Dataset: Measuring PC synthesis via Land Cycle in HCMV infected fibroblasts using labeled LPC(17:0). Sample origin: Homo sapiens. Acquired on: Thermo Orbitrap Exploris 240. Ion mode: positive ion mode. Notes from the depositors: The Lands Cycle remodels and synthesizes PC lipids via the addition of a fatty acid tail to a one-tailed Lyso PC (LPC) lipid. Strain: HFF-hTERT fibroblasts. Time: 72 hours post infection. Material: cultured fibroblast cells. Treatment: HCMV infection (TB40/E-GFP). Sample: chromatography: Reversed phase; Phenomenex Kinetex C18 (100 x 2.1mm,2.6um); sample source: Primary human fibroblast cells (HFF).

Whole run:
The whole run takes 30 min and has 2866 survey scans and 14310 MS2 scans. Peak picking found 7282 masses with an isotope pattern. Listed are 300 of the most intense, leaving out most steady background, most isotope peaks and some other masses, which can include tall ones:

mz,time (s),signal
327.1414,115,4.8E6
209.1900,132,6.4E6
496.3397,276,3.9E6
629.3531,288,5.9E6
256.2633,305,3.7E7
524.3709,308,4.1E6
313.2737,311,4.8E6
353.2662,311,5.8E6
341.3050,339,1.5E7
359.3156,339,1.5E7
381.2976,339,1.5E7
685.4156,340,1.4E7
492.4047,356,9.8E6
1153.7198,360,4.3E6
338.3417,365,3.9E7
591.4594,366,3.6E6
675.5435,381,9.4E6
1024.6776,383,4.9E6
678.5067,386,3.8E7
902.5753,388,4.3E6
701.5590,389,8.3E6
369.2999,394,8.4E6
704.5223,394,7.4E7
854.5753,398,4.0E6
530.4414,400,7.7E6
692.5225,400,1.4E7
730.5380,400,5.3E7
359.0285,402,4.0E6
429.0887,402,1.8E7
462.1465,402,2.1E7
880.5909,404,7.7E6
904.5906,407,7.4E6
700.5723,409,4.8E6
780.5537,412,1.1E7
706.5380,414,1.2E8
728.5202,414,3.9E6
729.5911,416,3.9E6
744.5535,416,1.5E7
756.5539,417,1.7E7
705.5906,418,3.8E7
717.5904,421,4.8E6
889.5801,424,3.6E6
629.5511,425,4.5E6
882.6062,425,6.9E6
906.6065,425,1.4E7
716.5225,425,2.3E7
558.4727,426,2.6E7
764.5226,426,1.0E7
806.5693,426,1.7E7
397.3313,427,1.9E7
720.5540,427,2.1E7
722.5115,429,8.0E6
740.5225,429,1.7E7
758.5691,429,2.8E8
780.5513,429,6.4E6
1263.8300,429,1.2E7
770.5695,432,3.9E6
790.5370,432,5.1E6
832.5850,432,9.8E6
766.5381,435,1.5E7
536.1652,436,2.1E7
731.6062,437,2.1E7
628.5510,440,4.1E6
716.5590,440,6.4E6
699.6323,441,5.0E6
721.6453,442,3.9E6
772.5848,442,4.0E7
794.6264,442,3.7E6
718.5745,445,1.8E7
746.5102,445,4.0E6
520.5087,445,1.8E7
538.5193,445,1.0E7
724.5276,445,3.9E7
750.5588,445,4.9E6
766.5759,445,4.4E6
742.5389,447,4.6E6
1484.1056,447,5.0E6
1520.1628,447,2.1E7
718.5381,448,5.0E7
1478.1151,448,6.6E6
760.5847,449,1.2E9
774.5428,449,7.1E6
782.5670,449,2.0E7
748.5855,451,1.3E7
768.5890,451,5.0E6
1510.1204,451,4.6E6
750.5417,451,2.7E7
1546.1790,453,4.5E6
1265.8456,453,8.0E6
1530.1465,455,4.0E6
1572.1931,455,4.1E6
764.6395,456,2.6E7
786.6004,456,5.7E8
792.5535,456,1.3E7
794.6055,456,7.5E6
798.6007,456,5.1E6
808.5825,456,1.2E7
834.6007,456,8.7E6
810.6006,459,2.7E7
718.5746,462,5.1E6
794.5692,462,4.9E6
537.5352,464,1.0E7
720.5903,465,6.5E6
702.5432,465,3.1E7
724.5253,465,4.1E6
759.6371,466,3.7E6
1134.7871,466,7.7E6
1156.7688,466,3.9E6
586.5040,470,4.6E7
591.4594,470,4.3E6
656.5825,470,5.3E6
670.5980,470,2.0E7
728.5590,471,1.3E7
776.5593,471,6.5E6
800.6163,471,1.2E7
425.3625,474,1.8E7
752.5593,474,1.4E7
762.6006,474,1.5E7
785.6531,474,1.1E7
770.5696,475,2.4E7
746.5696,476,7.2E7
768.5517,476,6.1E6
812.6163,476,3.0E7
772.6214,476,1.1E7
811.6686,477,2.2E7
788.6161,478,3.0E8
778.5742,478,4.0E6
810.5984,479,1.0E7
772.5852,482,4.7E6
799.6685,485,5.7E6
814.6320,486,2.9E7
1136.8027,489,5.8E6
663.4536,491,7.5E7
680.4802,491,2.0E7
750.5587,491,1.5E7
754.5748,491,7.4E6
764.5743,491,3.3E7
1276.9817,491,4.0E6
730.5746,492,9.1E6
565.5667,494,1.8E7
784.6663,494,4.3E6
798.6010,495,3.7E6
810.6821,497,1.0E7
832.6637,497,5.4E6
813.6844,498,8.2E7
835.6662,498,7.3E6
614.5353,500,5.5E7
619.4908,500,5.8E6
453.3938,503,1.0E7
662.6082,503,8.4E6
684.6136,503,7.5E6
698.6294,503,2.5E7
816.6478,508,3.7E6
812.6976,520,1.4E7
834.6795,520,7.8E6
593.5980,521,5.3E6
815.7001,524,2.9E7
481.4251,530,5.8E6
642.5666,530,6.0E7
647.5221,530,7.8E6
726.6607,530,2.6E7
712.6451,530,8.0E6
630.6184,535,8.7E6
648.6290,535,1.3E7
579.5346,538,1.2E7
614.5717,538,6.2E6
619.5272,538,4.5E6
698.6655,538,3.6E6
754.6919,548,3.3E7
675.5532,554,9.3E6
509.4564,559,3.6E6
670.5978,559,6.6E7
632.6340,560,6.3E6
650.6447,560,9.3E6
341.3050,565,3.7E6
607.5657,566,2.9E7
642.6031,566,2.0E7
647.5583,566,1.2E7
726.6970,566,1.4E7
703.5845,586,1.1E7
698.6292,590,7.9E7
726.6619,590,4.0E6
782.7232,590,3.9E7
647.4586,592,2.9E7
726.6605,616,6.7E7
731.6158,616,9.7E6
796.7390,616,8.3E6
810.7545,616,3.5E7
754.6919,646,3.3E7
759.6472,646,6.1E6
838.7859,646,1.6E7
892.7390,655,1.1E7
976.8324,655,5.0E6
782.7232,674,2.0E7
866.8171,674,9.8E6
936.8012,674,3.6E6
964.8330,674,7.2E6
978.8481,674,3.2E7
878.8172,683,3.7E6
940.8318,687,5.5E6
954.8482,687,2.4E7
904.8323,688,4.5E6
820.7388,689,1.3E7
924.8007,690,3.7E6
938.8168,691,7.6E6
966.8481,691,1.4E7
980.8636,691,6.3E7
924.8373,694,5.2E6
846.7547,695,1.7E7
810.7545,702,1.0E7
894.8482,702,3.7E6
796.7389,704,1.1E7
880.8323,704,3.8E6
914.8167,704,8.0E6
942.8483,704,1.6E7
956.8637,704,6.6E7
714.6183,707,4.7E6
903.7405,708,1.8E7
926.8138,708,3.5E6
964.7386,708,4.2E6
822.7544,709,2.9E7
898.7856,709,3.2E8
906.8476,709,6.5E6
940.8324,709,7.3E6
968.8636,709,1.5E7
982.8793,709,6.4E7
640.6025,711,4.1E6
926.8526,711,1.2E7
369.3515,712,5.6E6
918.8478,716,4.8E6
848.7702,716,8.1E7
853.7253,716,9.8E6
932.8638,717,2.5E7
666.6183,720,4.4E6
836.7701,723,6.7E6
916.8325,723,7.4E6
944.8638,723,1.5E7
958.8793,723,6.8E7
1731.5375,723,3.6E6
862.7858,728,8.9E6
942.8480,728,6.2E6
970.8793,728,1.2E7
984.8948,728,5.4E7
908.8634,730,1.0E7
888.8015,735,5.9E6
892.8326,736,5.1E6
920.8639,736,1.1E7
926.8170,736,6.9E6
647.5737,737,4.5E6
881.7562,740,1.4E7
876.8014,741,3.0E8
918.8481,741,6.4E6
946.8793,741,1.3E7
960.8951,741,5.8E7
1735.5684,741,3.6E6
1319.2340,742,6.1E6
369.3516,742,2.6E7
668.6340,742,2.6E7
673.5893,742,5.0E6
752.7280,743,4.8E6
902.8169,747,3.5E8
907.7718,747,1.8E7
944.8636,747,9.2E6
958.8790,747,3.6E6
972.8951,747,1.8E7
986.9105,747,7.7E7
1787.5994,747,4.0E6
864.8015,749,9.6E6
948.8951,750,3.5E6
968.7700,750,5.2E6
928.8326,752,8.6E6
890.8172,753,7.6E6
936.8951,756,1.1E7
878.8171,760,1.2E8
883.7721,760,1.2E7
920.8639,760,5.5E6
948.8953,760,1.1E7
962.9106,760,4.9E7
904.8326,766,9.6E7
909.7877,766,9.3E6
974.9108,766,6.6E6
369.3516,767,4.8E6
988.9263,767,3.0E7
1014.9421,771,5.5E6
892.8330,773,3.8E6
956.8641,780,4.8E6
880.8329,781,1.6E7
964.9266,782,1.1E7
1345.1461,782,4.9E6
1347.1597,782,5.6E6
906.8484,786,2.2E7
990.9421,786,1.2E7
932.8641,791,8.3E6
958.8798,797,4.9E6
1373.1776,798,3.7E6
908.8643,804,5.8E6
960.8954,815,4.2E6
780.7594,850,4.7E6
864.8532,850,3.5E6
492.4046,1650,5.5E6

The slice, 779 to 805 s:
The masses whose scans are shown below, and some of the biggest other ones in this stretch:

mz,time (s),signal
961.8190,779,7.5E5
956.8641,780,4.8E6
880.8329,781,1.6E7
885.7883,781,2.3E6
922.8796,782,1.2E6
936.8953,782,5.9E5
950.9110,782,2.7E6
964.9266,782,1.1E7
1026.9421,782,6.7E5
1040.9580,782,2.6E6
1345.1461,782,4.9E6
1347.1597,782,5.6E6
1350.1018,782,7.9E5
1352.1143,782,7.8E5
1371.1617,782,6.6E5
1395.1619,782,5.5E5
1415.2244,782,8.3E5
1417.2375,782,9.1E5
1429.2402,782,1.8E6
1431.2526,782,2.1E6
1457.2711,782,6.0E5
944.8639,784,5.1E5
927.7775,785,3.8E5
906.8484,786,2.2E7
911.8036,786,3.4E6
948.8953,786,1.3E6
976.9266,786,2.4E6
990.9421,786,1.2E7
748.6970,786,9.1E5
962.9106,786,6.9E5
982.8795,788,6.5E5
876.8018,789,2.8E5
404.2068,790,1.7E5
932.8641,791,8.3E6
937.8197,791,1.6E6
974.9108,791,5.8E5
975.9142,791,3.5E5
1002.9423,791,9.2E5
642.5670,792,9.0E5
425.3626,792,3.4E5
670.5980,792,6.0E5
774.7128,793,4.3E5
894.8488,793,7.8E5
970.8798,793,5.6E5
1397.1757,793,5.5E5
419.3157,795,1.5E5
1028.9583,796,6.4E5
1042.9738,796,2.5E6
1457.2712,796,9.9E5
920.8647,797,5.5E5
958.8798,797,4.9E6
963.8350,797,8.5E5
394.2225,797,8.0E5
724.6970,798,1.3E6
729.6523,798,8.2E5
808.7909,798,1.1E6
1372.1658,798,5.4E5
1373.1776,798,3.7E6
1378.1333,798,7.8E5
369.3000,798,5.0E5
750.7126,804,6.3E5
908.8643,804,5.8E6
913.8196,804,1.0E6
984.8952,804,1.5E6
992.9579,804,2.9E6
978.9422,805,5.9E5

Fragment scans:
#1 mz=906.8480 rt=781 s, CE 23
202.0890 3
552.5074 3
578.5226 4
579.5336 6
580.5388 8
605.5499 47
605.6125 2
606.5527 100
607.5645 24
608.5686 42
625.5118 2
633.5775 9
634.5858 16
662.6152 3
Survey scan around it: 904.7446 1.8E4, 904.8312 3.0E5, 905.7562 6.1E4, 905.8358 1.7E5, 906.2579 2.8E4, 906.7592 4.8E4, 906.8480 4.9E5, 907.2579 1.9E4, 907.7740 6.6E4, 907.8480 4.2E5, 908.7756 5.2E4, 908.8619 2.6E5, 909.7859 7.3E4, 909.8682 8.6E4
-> Level 3: TG 54:1 | C57H108O6 | [M+NH4]+. Sum composition; the individual chains are not resolved.
Annotated peaks: 579.5336: C37H71O4+; 605.5499: C39H73O4+; 607.5645: C39H75O4+

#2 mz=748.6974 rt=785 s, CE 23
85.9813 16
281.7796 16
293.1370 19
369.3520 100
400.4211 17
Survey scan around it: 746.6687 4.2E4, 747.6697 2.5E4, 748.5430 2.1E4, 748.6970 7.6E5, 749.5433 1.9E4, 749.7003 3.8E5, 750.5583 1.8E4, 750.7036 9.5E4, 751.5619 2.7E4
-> Lipid: CE 24:3 (C51H86O2, [M+NH4]+).
Annotated peaks: 369.3520: C27H45+

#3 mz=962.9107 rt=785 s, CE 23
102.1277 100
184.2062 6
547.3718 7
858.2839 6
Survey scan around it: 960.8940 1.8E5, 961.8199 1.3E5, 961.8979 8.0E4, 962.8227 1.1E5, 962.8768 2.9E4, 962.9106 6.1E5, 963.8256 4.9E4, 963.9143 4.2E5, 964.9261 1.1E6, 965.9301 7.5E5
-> The ion is C61H120NO6+. (p = 0.91).
Annotated peaks: 184.2062: C12H26N+

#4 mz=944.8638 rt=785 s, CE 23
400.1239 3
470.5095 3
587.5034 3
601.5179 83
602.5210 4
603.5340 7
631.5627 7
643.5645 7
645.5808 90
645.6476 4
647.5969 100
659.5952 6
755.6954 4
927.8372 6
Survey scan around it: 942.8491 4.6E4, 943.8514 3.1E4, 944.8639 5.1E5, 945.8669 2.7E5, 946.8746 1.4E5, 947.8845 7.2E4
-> [M+NH4]+ of TG 57:3, C60H110O6 (rule-based lipid annotation).
Annotated peaks: 601.5179: C39H69O4+; 603.5340: C39H71O4+; 643.5645: C42H75O4+; 645.5808: C42H77O4+; 647.5969: C42H79O4+; 659.5952: C43H79O4+; 927.8372: C60H111O6+

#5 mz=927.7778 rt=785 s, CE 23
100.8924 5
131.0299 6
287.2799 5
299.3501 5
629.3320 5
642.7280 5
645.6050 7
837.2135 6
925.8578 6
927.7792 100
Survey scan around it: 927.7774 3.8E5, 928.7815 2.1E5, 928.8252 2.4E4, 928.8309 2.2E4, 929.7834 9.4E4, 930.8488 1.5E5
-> Elutes with scan 1, and the two masses fit one molecule, C57H108O6, as [M+NH4]+ there and [M+K]+ here. That would make the ion C57H108KO6+.

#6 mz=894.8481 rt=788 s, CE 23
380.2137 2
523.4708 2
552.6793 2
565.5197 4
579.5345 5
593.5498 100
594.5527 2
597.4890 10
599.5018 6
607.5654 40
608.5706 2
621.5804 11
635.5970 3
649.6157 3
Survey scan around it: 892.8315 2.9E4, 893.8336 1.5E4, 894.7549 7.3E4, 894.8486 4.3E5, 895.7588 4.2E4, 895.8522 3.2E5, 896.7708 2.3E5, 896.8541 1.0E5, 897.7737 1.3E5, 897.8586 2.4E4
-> Level 3: TG 53:0 | C56H108O6 | [M+NH4]+. Only the total of carbons and double bonds is known.
Annotated peaks: 565.5197: C36H69O4+; 579.5345: C37H71O4+; 593.5498: C38H73O4+; 607.5654: C39H75O4+; 621.5804: C40H77O4+

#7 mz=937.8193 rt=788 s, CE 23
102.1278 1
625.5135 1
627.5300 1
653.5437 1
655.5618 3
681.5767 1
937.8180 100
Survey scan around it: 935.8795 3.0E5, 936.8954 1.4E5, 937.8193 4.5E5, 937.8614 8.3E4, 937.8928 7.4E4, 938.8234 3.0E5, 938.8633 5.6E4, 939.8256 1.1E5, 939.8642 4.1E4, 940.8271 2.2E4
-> Tentative composition C59H110NaO6+.

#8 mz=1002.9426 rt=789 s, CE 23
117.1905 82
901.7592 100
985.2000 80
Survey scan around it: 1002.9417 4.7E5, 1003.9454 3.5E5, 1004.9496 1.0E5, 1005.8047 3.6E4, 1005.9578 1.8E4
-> Tentative composition C64H124NO6+. A better scan would help confirm this. Some main peaks are unassigned, so the spectrum may be mixed.

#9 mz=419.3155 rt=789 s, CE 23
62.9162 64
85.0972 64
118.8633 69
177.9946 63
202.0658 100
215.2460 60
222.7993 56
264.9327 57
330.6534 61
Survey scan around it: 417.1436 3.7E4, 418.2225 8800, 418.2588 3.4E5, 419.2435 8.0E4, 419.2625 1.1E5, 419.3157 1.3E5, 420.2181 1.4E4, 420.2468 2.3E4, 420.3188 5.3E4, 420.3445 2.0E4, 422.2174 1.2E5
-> Tentative composition C26H43O4+. A better scan would help confirm this. Some main peaks are unassigned, so the spectrum may be mixed. The spectrum may be mixed.

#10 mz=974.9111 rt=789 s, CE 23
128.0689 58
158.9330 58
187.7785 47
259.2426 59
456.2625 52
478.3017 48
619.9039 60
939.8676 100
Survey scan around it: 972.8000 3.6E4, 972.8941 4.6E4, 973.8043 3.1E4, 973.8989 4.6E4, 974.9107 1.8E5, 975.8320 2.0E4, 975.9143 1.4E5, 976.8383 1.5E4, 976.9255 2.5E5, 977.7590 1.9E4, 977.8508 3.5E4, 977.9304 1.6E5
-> Tentative composition C62H120NO6+.

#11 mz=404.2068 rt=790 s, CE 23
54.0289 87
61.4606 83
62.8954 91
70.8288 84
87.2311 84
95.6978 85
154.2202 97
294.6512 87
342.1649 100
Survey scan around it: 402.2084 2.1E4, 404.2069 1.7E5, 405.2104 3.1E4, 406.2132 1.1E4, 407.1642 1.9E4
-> Tentative composition C22H30NO6+. This ion alone may not settle the call. Some main peaks are unassigned, so the spectrum may be mixed.

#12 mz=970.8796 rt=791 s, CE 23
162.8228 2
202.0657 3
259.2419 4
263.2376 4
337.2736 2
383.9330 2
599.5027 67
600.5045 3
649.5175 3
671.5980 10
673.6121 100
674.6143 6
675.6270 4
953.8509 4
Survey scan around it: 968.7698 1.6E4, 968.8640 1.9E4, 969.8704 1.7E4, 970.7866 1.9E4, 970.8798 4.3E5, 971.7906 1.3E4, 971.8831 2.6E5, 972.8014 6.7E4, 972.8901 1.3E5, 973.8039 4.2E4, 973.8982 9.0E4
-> [M+NH4]+ of TG 59:4, C62H112O6 (rule-based lipid annotation).
Annotated peaks: 259.2419: C19H31+; 263.2376: C18H31O+; 599.5027: C39H67O4+; 671.5980: C44H79O4+; 673.6121: C44H81O4+; 675.6270: C44H83O4+; 953.8509: C62H113O6+

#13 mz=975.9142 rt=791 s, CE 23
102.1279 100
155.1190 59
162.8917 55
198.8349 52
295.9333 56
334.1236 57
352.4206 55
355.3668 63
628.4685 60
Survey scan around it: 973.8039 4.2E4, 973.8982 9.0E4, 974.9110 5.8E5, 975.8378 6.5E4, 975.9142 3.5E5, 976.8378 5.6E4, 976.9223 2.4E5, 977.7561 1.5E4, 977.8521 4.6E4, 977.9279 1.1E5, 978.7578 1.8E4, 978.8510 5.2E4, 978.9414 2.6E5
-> Tentative composition C62H120NO6+. The selected precursor is its M+1 isotope peak.

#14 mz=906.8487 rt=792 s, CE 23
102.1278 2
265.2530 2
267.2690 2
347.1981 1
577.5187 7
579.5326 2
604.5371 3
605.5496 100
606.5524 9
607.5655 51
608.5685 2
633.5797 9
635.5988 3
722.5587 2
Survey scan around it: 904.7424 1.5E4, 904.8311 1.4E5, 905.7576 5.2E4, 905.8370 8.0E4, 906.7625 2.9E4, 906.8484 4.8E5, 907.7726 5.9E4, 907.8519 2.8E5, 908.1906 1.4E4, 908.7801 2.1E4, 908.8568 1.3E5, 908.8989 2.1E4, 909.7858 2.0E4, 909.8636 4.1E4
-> [M+NH4]+ of TG 54:1, C57H108O6 (rule-based lipid annotation).
Annotated peaks: 577.5187: C37H69O4+; 605.5496: C39H73O4+; 607.5655: C39H75O4+; 633.5797: C41H77O4+

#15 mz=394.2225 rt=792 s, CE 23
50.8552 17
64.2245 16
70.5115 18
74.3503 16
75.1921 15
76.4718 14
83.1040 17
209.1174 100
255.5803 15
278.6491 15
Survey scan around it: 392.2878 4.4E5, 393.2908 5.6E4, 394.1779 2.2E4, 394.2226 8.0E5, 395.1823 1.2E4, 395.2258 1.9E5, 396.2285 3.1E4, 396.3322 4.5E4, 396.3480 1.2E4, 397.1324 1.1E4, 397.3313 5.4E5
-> Tentative composition C21H32NO6+. This ion alone may not settle the call.

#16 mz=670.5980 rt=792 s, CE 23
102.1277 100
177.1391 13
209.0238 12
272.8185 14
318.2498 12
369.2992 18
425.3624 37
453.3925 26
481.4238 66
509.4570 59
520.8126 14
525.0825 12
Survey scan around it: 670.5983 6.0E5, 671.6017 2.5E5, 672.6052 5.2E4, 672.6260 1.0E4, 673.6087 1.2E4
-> The ion is C40H80NO6+. (p = 0.99). Class: Glycerolipids.
Annotated peaks: 369.2992: C22H41O4+; 425.3624: C26H49O4+; 453.3925: C28H53O4+; 481.4238: C30H57O4+; 509.4570: C32H61O4+

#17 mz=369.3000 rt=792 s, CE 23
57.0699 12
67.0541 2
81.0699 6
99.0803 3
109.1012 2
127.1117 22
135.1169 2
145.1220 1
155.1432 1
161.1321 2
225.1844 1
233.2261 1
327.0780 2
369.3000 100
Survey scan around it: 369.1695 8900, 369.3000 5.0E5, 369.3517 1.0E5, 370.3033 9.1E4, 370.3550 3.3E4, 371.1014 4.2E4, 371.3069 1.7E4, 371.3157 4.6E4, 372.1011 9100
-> The ion is C22H41O4+. (p = 1.00). Class: Fatty Acyls.
Annotated peaks: 57.0699: C4H9+; 67.0541: C5H7+; 81.0699: C6H9+; 99.0803: C6H11O+; 109.1012: C8H13+; 127.1117: C8H15O+; 135.1169: C10H15+; 145.1220: C8H17O2+; 155.1432: C10H19O+; 161.1321: C12H17+; 225.1844: C14H25O2+; 233.2261: C17H29+; 369.3000: C22H41O4+ precursor

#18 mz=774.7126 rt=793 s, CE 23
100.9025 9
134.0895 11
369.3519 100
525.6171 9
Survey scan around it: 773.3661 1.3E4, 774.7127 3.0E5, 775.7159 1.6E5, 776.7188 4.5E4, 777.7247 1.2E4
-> Probably CE 26:4, C53H88O2, as [M+NH4]+. (p = 0.81).
Annotated peaks: 369.3519: C27H45+

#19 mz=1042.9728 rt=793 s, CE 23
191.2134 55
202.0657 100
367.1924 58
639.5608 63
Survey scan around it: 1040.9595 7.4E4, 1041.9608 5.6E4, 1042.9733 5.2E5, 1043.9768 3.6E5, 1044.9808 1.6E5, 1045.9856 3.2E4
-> Tentative composition C67H128NO6+. A better scan would help confirm this.

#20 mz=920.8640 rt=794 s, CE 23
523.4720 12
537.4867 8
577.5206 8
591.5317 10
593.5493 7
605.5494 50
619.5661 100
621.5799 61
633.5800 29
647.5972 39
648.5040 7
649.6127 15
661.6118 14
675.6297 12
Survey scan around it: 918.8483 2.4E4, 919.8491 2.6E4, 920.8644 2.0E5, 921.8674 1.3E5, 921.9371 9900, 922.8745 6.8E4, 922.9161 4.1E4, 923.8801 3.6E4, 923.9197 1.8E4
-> Level 3: TG 55:1 | C58H110O6 | [M+NH4]+.
Annotated peaks: 523.4720: C33H63O4+; 537.4867: C34H65O4+; 593.5493: C38H73O4+; 605.5494: C39H73O4+; 619.5661: C40H75O4+; 621.5799: C40H77O4+; 633.5800: C41H77O4+; 647.5972: C42H79O4+; 649.6127: C42H81O4+; 661.6118: C43H81O4+; 675.6297: C44H83O4+

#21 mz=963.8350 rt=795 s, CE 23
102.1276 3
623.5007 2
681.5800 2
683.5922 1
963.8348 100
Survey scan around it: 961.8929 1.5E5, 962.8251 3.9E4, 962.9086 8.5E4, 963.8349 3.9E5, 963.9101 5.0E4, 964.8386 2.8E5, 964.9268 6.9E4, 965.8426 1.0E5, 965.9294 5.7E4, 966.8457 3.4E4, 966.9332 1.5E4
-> The ion is C61H112NaO6+. This ion alone may not settle the call.

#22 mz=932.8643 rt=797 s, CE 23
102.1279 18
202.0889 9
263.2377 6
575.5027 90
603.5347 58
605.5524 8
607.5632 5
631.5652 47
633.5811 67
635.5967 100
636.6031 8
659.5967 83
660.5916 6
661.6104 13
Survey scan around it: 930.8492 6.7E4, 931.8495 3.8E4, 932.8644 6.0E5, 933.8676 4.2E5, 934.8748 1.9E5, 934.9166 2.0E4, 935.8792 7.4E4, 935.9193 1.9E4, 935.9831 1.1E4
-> The ion is C59H114NO6+. (p = 1.00). Class: Glycerolipids.
Annotated peaks: 263.2377: C18H31O+; 575.5027: C37H67O4+; 603.5347: C39H71O4+; 631.5652: C41H75O4+; 633.5811: C41H77O4+; 635.5967: C41H79O4+; 659.5967: C43H79O4+; 660.5916: C42H78NO4+

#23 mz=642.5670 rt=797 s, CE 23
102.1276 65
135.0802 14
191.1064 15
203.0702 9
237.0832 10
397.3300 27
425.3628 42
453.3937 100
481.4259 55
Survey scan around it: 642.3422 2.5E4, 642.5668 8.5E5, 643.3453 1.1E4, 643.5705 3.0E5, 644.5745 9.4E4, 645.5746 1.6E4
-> The ion is C38H76NO6+. (p = 1.00). Class: Glycerolipids.
Annotated peaks: 135.0802: C9H11O+; 191.1064: C12H15O2+; 397.3300: C24H45O4+; 425.3628: C26H49O4+; 453.3937: C28H53O4+; 481.4259: C30H57O4+

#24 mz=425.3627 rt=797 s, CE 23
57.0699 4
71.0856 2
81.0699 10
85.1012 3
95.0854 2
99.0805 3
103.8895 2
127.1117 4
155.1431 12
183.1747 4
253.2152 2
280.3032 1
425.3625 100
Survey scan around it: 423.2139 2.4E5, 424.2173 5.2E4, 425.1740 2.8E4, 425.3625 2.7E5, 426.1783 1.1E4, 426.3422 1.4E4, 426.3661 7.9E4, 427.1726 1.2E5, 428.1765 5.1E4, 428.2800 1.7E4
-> The ion is C26H49O4+. Possibly formed in the source. (p = 1.00).
Annotated peaks: 57.0699: C4H9+; 71.0856: C5H11+; 81.0699: C6H9+; 85.1012: C6H13+; 95.0854: C7H11+; 99.0805: C6H11O+; 127.1117: C8H15O+; 155.1431: C10H19O+; 183.1747: C12H23O+; 253.2152: C16H29O2+; 425.3625: C26H49O4+ precursor

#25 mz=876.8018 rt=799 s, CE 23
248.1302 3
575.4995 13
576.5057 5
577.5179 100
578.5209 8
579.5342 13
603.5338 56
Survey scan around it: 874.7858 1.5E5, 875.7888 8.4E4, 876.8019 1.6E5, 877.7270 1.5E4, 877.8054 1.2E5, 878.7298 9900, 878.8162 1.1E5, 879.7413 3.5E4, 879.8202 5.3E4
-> Level 3: TG 52:2 | C55H102O6 | [M+NH4]+.
Annotated peaks: 577.5179: C37H69O4+; 579.5342: C37H71O4+; 603.5338: C39H71O4+

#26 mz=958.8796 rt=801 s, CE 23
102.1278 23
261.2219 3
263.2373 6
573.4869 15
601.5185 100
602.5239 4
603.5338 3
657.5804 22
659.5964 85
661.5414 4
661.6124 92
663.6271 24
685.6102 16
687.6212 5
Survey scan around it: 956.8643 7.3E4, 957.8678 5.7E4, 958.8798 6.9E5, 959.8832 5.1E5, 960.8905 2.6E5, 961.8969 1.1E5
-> The ion is C61H116NO6+. (p = 1.00). Class: Glycerolipids.
Annotated peaks: 263.2373: C18H31O+; 573.4869: C37H65O4+; 601.5185: C39H69O4+; 657.5804: C43H77O4+; 659.5964: C43H79O4+; 661.5414: C41H73O6+; 661.6124: C43H81O4+; 663.6271: C43H83O4+

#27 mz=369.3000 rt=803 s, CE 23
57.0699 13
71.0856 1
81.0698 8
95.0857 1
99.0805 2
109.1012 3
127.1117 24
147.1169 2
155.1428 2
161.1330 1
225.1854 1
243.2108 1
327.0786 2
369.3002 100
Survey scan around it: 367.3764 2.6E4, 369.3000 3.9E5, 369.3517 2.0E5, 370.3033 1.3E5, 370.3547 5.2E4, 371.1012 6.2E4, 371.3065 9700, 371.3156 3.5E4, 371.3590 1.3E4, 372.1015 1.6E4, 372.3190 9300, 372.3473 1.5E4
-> The ion is C22H41O4+. (p = 1.00).
Annotated peaks: 57.0699: C4H9+; 71.0856: C5H11+; 81.0698: C6H9+; 95.0857: C7H11+; 99.0805: C6H11O+; 109.1012: C8H13+; 127.1117: C8H15O+; 147.1169: C11H15+; 155.1428: C10H19O+; 161.1330: C12H17+; 225.1854: C14H25O2+; 369.3002: C22H41O4+ precursor

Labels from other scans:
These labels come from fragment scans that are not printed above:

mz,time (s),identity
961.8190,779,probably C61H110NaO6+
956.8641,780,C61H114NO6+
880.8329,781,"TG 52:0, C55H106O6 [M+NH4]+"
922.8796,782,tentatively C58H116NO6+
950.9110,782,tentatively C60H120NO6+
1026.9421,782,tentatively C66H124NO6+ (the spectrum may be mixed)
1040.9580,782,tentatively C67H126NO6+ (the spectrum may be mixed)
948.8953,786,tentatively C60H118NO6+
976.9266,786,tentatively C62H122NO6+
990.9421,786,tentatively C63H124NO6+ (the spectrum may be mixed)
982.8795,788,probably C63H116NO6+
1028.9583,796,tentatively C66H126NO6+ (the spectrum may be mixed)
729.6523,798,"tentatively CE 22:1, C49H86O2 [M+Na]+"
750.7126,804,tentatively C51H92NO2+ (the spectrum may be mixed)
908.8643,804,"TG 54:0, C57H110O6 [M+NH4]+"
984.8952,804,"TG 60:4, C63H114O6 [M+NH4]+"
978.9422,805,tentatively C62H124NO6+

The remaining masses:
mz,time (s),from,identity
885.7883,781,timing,probably [M+Na]+ of the molecule that gives 880.8329 (TG 52:0)
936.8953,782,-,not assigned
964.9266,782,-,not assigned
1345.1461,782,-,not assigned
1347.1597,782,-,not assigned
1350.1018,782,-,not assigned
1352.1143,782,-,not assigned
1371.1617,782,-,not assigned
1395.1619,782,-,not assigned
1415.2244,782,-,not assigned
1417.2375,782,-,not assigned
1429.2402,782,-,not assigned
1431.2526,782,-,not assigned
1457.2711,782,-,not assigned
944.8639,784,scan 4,"TG 57:3, C60H110O6 [M+NH4]+"
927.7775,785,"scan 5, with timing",probably [M+K]+ of the molecule that gives 906.8484 (TG 54:1)
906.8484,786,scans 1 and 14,"TG 54:1, C57H108O6 [M+NH4]+"
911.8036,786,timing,probably [M+Na]+ of the molecule that gives 906.8484 (TG 54:1)
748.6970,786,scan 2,"CE 24:3, C51H86O2 [M+NH4]+"
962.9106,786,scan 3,C61H120NO6+
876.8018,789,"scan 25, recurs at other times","TG 52:2, C55H102O6 [M+NH4]+ (perhaps background, or a peak's tail)"
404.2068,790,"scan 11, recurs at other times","tentatively C22H30NO6+ (the spectrum may be mixed) (perhaps background, or a peak's tail)"
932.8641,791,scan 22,C59H114NO6+
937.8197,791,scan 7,tentatively C59H110NaO6+
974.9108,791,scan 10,tentatively C62H120NO6+
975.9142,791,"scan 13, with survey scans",probably an isotope peak of 974.9108
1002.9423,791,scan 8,tentatively C64H124NO6+ (the spectrum may be mixed)
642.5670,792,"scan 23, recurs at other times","C38H76NO6+ (perhaps background, or a peak's tail)"
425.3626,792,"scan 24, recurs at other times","C26H49O4+ (perhaps background, or a peak's tail)"
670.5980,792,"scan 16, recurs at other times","C40H80NO6+ (perhaps background, or a peak's tail)"
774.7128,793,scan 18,"likely CE 26:4, C53H88O2 [M+NH4]+"
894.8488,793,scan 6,"TG 53:0, C56H108O6 [M+NH4]+"
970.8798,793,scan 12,"TG 59:4, C62H112O6 [M+NH4]+"
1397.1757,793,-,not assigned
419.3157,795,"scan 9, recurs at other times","tentatively C26H43O4+ (the spectrum may be mixed) (perhaps background, or a peak's tail)"
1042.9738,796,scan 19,tentatively C67H128NO6+
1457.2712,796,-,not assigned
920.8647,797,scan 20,"TG 55:1, C58H110O6 [M+NH4]+"
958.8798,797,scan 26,C61H116NO6+
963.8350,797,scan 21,probably C61H112NaO6+
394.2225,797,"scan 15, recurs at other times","tentatively C21H32NO6+ (perhaps background, or a peak's tail)"
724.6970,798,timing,probably [M+NH4]+ of the molecule that gives 729.6523 (tentatively CE 22:1)
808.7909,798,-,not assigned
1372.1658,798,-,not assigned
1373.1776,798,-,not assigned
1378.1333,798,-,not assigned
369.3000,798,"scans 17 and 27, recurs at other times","C22H41O4+ (perhaps background, or a peak's tail)"
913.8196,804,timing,probably [M+Na]+ of the molecule that gives 908.8643 (TG 54:0)
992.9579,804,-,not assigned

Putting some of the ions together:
- At 781 s, 2 masses probably come from one molecule, TG 52:0 (C55H106O6): 880.8329 [M+NH4]+ and 885.7883 [M+Na]+.
- At 786 s, 3 masses probably come from one molecule, TG 54:1 (C57H108O6): 906.8484 [M+NH4]+, 911.8036 [M+Na]+ and 927.7775 [M+K]+.
- At 798 s, 2 masses probably come from one molecule, tentatively CE 22:1 (C49H86O2): 729.6523 [M+Na]+ and 724.6970 [M+NH4]+.
- At 804 s, 2 masses probably come from one molecule, TG 54:0 (C57H110O6): 908.8643 [M+NH4]+ and 913.8196 [M+Na]+.